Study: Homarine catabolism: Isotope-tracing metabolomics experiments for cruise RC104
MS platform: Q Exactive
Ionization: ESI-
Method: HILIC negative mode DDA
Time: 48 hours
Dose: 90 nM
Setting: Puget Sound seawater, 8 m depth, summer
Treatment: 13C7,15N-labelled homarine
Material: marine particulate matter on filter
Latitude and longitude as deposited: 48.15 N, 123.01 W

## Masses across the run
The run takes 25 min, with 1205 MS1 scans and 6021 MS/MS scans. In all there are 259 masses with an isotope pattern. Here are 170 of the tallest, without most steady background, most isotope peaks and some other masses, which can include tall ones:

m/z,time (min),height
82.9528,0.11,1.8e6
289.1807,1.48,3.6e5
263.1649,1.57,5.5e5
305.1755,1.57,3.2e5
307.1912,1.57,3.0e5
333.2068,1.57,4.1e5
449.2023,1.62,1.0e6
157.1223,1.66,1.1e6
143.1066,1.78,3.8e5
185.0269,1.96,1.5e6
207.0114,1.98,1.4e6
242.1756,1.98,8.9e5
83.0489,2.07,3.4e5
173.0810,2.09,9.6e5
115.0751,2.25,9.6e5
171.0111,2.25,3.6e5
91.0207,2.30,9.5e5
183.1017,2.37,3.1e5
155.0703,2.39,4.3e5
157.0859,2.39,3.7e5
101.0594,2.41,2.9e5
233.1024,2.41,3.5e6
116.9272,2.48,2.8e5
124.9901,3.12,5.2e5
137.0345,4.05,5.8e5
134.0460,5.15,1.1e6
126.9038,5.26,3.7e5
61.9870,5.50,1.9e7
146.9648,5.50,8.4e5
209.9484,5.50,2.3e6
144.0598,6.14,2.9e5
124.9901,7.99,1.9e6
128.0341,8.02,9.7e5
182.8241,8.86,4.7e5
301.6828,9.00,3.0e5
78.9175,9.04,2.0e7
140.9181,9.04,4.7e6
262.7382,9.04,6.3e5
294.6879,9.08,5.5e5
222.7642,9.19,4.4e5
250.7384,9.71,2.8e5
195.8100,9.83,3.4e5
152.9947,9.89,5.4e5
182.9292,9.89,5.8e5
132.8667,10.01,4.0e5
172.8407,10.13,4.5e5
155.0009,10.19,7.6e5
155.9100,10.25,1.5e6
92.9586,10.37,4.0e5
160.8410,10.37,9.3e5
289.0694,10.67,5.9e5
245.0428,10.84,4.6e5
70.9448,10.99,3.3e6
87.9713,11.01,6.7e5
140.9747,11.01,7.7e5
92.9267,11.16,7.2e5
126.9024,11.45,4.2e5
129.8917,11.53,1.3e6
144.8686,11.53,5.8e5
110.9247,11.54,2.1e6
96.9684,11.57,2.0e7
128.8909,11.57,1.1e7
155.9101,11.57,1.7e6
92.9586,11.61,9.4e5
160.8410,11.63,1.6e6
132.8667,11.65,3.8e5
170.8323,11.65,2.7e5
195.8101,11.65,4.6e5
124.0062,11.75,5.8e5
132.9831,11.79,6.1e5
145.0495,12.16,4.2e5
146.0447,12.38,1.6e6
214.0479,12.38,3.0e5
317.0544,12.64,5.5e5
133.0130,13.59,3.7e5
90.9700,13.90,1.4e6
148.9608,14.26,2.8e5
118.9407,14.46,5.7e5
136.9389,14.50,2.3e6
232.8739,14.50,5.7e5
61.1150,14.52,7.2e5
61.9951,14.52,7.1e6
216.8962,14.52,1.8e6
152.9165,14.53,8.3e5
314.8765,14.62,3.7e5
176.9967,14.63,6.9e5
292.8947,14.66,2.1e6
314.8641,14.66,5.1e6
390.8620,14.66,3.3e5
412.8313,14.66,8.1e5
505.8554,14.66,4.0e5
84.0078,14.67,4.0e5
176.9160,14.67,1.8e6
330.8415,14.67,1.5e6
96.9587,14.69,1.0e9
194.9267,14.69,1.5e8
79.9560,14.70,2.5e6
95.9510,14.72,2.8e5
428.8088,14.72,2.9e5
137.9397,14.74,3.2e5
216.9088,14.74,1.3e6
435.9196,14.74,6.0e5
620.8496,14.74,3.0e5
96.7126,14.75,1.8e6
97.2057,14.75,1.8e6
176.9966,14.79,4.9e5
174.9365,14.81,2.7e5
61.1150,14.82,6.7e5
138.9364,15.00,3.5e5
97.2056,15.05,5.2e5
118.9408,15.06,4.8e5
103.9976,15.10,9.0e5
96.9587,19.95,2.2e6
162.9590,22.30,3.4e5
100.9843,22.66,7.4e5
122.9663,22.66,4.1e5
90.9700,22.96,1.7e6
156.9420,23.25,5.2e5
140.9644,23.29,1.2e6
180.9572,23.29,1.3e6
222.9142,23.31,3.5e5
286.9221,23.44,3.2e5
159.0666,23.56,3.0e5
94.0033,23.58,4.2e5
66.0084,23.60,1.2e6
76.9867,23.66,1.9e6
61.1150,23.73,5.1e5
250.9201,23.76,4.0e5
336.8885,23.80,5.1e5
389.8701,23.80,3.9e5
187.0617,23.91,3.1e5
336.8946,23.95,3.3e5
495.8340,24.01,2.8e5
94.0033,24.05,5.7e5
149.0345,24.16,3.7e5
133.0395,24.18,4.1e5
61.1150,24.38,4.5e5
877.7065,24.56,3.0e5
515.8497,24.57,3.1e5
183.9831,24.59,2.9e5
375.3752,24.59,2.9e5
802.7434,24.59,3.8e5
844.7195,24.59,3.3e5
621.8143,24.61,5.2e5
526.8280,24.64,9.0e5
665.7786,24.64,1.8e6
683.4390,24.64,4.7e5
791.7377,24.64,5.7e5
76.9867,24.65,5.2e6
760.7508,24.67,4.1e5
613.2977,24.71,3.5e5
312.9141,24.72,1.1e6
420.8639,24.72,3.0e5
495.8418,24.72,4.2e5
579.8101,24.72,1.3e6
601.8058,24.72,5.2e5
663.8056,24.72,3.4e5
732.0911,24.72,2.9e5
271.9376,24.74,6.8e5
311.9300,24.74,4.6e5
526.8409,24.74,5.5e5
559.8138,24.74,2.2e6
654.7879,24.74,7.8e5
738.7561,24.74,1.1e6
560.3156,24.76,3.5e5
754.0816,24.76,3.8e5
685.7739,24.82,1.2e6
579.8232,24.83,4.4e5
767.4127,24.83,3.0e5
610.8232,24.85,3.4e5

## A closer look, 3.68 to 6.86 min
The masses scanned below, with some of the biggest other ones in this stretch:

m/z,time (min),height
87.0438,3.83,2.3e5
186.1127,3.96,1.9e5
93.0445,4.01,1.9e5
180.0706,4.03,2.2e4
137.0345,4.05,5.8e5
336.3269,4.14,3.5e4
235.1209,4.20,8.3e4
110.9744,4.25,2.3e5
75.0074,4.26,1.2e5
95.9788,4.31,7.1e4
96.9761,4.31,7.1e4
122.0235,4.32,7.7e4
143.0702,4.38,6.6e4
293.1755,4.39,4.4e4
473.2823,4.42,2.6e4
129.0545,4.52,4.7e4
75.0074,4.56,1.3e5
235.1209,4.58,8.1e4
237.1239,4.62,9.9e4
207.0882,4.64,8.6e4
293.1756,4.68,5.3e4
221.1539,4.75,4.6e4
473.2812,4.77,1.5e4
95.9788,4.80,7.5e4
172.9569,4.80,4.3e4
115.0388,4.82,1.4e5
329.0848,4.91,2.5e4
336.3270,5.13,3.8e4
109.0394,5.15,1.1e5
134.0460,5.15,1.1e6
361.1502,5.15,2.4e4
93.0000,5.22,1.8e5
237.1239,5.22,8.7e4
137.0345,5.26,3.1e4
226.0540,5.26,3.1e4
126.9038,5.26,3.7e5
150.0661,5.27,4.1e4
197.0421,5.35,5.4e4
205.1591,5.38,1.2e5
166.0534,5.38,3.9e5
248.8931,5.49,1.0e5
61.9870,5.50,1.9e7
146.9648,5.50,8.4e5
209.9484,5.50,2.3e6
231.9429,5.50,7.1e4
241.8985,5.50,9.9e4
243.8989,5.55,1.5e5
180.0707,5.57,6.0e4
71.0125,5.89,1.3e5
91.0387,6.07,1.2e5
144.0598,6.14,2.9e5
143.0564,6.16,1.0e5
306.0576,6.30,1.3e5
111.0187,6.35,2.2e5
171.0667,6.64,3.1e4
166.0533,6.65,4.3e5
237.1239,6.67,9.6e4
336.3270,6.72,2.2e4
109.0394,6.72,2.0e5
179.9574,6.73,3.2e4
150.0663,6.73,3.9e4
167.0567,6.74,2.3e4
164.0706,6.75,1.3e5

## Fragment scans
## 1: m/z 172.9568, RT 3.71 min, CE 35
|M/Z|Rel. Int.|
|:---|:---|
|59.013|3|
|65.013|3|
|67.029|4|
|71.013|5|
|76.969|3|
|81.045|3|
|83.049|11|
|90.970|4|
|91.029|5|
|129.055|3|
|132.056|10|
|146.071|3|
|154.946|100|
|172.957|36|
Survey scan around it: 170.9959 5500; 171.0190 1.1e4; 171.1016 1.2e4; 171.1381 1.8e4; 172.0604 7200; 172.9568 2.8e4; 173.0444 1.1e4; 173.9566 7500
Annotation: Tentative formulas, best first: C7H3Cl2O- 0.15. Mass differences fit H2O to 154.946.

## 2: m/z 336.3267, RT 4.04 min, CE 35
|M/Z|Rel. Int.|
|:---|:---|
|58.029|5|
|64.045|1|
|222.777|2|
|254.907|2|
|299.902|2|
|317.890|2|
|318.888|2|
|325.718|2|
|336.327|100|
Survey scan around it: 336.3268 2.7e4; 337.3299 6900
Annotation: Ion formula probably C22H42NO-. This scan alone may not settle the call.

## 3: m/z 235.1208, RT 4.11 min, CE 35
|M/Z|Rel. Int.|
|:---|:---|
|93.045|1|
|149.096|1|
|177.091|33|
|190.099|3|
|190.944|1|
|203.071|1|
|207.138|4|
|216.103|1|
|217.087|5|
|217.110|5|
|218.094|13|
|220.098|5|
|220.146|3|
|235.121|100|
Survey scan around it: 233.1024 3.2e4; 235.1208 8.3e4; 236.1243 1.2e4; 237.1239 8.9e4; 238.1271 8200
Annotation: Mass differences fit NH3 to 218.094, H2O to 217.110.

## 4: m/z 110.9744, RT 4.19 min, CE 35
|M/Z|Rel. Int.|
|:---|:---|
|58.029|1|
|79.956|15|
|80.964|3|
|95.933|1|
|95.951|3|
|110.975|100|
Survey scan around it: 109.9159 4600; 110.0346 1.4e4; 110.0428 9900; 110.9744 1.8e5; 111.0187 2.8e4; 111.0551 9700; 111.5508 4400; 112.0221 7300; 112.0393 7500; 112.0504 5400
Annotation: Likely inorganic or metal-containing ion.

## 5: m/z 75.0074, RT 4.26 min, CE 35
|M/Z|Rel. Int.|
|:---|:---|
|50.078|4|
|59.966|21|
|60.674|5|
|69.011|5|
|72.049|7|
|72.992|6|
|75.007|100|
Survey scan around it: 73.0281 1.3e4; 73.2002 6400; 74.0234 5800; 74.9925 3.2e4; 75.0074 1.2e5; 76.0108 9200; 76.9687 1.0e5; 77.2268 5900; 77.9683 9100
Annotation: Likely inorganic or metal-containing ion. This scan alone may not settle the call.

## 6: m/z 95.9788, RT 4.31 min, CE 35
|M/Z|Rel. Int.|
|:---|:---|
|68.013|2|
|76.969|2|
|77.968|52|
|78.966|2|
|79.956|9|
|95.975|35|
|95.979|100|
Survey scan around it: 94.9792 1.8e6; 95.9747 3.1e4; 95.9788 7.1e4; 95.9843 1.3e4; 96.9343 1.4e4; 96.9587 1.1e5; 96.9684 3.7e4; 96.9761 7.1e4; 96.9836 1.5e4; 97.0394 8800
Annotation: Likely inorganic or metal-containing ion.

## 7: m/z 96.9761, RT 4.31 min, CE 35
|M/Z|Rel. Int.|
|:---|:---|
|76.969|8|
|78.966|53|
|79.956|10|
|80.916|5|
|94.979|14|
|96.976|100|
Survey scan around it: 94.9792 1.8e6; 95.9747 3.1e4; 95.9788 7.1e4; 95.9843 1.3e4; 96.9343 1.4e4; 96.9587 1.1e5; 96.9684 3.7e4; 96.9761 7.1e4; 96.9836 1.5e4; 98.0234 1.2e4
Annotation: Likely inorganic or metal-containing ion. The spectrum may be mixed.

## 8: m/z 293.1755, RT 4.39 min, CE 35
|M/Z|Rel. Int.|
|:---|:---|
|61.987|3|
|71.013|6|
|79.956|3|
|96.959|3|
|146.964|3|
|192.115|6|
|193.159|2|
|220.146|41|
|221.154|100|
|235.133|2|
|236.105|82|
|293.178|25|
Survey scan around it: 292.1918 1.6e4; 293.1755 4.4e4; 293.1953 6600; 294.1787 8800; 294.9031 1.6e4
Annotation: Composition C17H25O4-; not identified further. This scan alone may not settle the call.

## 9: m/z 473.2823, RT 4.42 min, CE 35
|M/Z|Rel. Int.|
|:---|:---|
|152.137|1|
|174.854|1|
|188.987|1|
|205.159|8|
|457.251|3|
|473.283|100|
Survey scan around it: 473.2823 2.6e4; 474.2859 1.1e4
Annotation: Likely formula C28H43O4P ([M-H]-, ion C28H42O4P-).

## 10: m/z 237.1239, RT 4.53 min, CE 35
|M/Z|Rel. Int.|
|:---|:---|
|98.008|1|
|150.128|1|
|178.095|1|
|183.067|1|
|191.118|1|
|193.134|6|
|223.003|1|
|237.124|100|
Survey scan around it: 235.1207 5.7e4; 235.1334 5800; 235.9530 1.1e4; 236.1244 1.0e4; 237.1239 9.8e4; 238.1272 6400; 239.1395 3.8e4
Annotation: Composition C12H17N2O3-; not identified further. This scan alone may not settle the call.

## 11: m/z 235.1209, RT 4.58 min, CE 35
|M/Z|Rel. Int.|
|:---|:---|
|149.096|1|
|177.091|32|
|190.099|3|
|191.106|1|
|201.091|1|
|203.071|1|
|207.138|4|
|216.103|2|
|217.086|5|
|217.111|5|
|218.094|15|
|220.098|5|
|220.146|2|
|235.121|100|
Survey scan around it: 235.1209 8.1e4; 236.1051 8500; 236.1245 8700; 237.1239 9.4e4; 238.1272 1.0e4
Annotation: Mass differences fit NH3 to 218.094, H2O to 217.111.

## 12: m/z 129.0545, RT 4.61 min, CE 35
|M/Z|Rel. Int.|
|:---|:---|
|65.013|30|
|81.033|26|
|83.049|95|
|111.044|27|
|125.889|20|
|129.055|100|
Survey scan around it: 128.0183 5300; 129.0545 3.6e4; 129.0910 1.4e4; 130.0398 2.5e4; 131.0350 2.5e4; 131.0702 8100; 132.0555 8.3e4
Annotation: Mass differences fit H2O to 111.044, CH2O2 to 83.049.

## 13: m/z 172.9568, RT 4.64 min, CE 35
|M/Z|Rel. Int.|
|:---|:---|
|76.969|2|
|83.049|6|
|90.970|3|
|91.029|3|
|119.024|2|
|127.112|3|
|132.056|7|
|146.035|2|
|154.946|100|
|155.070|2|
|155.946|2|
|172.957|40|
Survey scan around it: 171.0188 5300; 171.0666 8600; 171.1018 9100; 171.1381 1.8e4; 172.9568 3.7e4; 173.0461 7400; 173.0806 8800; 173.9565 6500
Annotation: Tentative formulas, best first: C7H3Cl2O- 0.33. Mass differences fit H2O to 154.946.

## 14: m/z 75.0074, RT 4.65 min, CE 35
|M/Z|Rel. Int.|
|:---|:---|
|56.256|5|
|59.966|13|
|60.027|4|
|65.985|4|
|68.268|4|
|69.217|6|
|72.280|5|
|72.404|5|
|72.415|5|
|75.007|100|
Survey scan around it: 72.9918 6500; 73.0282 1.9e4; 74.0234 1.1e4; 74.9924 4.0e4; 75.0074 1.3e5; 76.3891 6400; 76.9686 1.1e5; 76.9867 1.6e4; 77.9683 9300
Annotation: Likely inorganic or metal-containing ion. This scan alone may not settle the call.

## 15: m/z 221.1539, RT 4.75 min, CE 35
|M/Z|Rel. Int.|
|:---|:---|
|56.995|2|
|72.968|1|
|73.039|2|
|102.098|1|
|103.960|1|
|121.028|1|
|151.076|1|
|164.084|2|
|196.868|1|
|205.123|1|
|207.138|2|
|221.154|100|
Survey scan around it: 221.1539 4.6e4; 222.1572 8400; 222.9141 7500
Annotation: Ion formula probably C14H21O2-. This scan alone may not settle the call.

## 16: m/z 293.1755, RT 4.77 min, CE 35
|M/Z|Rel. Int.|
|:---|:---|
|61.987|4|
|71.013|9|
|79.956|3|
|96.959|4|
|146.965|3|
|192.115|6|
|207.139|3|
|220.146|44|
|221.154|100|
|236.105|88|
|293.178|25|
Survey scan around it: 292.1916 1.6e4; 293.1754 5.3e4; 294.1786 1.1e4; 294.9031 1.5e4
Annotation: Composition C17H25O4-; not identified further. This scan alone may not settle the call.

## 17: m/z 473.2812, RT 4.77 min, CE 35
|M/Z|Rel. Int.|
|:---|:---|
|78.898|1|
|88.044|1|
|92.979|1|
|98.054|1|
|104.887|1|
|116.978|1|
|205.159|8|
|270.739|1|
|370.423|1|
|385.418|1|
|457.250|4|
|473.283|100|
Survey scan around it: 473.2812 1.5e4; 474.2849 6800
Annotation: Ion formula probably C28H42O4P-. This scan alone may not settle the call.

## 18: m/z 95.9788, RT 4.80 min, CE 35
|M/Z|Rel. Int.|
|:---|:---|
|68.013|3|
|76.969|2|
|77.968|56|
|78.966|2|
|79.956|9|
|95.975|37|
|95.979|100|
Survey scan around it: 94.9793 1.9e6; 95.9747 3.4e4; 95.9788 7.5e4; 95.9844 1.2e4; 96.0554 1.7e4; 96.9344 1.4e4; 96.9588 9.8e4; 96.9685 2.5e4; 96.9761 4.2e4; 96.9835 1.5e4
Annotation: Likely inorganic or metal-containing ion.

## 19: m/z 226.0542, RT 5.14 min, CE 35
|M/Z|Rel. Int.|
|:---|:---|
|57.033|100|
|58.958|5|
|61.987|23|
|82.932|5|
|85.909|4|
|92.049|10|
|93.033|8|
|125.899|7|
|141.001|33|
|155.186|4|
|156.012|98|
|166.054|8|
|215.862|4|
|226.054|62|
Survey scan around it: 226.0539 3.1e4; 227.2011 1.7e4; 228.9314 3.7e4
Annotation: Ion formula probably C10H12NO3S-. The call may need more than this one scan.

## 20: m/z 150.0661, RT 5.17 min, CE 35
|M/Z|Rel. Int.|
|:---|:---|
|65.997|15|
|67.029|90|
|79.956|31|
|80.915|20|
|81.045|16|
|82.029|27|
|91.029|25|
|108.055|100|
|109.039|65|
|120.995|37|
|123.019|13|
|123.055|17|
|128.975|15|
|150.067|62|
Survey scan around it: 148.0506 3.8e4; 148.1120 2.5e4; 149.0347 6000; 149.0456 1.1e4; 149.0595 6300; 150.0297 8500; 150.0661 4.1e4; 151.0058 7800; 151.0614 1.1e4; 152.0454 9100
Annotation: Mass differences fit HCN to 123.055, C2H2O to 108.055.

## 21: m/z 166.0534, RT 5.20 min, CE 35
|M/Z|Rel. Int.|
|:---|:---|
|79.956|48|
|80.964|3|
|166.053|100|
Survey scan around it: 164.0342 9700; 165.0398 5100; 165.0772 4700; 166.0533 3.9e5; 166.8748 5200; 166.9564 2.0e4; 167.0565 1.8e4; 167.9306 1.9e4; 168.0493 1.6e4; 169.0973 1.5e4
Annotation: Likely inorganic or metal-containing ion. This scan alone may not settle the call.

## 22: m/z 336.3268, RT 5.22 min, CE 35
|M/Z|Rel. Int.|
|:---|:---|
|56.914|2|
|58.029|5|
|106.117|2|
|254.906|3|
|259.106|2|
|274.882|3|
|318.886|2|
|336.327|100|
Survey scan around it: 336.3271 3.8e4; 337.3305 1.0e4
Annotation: Ion formula probably C22H42NO-. This scan alone may not settle the call.

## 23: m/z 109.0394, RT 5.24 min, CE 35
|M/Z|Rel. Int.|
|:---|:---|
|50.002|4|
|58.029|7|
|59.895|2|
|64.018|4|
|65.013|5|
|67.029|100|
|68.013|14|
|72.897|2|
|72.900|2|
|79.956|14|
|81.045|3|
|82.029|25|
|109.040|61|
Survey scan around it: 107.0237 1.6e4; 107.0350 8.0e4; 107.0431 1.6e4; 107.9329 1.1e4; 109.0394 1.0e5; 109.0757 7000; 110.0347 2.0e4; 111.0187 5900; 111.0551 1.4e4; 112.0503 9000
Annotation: Mass differences fit HCN to 82.029, C2H2O to 67.029.

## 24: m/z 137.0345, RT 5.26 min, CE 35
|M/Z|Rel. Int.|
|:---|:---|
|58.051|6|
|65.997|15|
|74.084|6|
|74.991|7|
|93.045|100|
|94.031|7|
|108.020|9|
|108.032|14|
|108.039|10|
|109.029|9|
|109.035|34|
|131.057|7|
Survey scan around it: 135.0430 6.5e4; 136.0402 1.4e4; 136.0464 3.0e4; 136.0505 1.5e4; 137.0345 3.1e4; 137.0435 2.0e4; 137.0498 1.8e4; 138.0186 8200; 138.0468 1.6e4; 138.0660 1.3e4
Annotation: Mass differences fit CO2 to 93.045. Small ions: 108.020 C4H2N3O-. The spectrum may be mixed.

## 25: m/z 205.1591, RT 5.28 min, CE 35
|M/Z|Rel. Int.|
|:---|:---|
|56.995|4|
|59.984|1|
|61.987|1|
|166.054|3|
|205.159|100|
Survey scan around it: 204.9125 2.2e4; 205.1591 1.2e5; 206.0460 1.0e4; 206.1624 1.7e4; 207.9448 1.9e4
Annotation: Ion formula probably C14H21O-.

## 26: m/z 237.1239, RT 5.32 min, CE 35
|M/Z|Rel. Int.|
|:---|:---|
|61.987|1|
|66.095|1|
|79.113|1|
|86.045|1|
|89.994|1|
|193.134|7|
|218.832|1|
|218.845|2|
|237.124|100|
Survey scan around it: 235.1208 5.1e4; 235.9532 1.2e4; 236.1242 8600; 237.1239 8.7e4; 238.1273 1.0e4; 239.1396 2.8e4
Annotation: Ion formula probably C12H17N2O3-.

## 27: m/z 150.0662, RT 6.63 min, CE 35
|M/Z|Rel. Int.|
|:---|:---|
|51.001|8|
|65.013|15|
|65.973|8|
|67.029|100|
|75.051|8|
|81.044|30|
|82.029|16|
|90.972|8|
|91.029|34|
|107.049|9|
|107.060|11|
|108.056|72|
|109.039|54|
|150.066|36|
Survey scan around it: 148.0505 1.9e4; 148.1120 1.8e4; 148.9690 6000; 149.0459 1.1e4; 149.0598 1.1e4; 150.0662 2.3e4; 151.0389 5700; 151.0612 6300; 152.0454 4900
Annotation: Mass differences fit C2H2O to 108.056, HNCO to 107.060.

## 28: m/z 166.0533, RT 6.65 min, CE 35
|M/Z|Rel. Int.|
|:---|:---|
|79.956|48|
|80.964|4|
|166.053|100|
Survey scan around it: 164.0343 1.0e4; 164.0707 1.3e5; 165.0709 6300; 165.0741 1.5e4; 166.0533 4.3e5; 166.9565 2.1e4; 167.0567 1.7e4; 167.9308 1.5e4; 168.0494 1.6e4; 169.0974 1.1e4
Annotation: Likely inorganic or metal-containing ion. This scan alone may not settle the call.

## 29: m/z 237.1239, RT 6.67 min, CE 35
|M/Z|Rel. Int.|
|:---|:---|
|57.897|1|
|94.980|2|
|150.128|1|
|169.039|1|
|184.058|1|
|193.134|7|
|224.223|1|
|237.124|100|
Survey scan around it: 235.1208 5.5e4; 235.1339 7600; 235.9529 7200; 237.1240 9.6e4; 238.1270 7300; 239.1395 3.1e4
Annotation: Composition C12H17N2O3-; not identified further. This scan alone may not settle the call.

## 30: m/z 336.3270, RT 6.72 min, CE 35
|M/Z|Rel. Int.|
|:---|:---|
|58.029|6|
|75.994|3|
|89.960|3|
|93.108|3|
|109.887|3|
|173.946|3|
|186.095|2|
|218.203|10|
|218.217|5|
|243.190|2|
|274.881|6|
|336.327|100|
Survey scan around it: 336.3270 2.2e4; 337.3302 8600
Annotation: Ion formula probably C22H42NO-.

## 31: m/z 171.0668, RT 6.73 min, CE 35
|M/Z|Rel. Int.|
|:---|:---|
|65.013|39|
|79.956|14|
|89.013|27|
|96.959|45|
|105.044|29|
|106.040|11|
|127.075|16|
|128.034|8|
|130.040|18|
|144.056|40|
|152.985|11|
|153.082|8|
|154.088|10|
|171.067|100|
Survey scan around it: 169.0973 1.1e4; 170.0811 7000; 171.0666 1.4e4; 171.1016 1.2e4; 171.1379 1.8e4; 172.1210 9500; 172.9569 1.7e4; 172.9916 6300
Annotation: Mass differences fit HCN to 144.056. The spectrum may be mixed.

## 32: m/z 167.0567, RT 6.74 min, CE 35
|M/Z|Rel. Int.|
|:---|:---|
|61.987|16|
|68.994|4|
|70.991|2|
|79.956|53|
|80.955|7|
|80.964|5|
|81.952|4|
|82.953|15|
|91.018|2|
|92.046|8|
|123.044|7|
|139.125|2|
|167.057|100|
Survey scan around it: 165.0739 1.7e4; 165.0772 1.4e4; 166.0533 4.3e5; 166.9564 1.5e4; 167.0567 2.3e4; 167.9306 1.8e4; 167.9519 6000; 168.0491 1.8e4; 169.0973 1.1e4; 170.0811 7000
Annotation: Likely inorganic or metal-containing ion.

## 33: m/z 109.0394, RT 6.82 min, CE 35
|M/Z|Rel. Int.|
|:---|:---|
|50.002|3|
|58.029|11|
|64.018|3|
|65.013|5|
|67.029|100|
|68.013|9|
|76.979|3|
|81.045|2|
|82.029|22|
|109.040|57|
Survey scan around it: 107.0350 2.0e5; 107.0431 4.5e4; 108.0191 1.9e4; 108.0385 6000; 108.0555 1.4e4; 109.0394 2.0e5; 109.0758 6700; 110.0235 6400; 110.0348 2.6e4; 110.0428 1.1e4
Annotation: Mass differences fit HCN to 82.029, C2H2O to 67.029.

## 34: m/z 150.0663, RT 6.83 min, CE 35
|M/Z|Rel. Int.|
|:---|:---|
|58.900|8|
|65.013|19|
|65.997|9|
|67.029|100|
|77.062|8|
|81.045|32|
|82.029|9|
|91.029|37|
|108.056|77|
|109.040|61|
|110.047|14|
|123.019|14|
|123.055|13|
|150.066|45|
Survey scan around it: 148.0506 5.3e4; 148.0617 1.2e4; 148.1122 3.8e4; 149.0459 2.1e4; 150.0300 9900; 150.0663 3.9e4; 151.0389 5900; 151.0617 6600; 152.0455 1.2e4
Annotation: Mass differences fit HCN to 123.055, C2H2O to 108.056.

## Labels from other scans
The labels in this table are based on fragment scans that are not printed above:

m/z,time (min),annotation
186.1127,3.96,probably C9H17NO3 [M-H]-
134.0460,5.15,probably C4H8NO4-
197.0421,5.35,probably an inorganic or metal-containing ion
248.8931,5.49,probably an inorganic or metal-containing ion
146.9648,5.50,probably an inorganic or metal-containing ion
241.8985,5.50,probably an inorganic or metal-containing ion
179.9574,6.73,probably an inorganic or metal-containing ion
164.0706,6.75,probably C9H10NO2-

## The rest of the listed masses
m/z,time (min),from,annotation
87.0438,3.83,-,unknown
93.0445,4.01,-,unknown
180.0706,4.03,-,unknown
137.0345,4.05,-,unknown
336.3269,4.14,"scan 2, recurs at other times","tentatively C22H42NO- (perhaps background, or a peak's tail)"
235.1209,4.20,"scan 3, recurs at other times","unknown (perhaps background, or a peak's tail)"
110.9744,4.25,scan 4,probably an inorganic or metal-containing ion
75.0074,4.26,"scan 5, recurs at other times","probably an inorganic or metal-containing ion (perhaps background, or a peak's tail)"
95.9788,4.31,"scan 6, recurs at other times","probably an inorganic or metal-containing ion (perhaps background, or a peak's tail)"
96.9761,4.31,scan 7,probably an inorganic or metal-containing ion
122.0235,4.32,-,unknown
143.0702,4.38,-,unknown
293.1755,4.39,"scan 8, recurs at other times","probably C17H25O4- (perhaps background, or a peak's tail)"
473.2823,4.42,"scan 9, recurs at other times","probably C28H43O4P [M-H]- (perhaps background, or a peak's tail)"
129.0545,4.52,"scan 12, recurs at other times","unknown (perhaps background, or a peak's tail)"
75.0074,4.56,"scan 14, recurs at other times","probably an inorganic or metal-containing ion (perhaps background, or a peak's tail)"
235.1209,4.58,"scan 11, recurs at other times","unknown (perhaps background, or a peak's tail)"
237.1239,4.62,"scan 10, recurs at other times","probably C12H17N2O3- (perhaps background, or a peak's tail)"
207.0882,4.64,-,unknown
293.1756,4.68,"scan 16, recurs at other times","probably C17H25O4- (perhaps background, or a peak's tail)"
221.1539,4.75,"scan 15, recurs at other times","tentatively C14H21O2- (perhaps background, or a peak's tail)"
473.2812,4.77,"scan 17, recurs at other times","tentatively C28H42O4P- (perhaps background, or a peak's tail)"
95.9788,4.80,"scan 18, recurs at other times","probably an inorganic or metal-containing ion (perhaps background, or a peak's tail)"
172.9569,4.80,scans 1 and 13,unknown
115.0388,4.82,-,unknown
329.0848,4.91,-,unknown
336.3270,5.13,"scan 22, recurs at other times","tentatively C22H42NO- (perhaps background, or a peak's tail)"
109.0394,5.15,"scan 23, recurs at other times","unknown (perhaps background, or a peak's tail)"
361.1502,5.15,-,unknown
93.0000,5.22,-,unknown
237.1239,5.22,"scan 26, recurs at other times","tentatively C12H17N2O3- (perhaps background, or a peak's tail)"
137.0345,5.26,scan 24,unknown
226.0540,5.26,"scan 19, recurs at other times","tentatively C10H12NO3S- (perhaps background, or a peak's tail)"
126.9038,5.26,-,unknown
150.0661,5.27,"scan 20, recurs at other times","unknown (perhaps background, or a peak's tail)"
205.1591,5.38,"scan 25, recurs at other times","tentatively C14H21O- (perhaps background, or a peak's tail)"
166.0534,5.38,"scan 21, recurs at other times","probably an inorganic or metal-containing ion (perhaps background, or a peak's tail)"
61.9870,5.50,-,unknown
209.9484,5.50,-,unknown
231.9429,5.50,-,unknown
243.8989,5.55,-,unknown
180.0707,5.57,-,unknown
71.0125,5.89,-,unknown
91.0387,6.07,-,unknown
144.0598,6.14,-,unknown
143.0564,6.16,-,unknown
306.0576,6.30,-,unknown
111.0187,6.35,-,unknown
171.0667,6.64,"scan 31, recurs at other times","unknown (perhaps background, or a peak's tail)"
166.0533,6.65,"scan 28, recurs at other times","probably an inorganic or metal-containing ion (perhaps background, or a peak's tail)"
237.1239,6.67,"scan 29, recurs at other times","probably C12H17N2O3- (perhaps background, or a peak's tail)"
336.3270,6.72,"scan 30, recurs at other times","tentatively C22H42NO- (perhaps background, or a peak's tail)"
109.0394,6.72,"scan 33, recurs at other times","unknown (perhaps background, or a peak's tail)"
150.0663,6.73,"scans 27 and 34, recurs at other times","unknown (perhaps background, or a peak's tail)"
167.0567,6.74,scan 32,probably an inorganic or metal-containing ion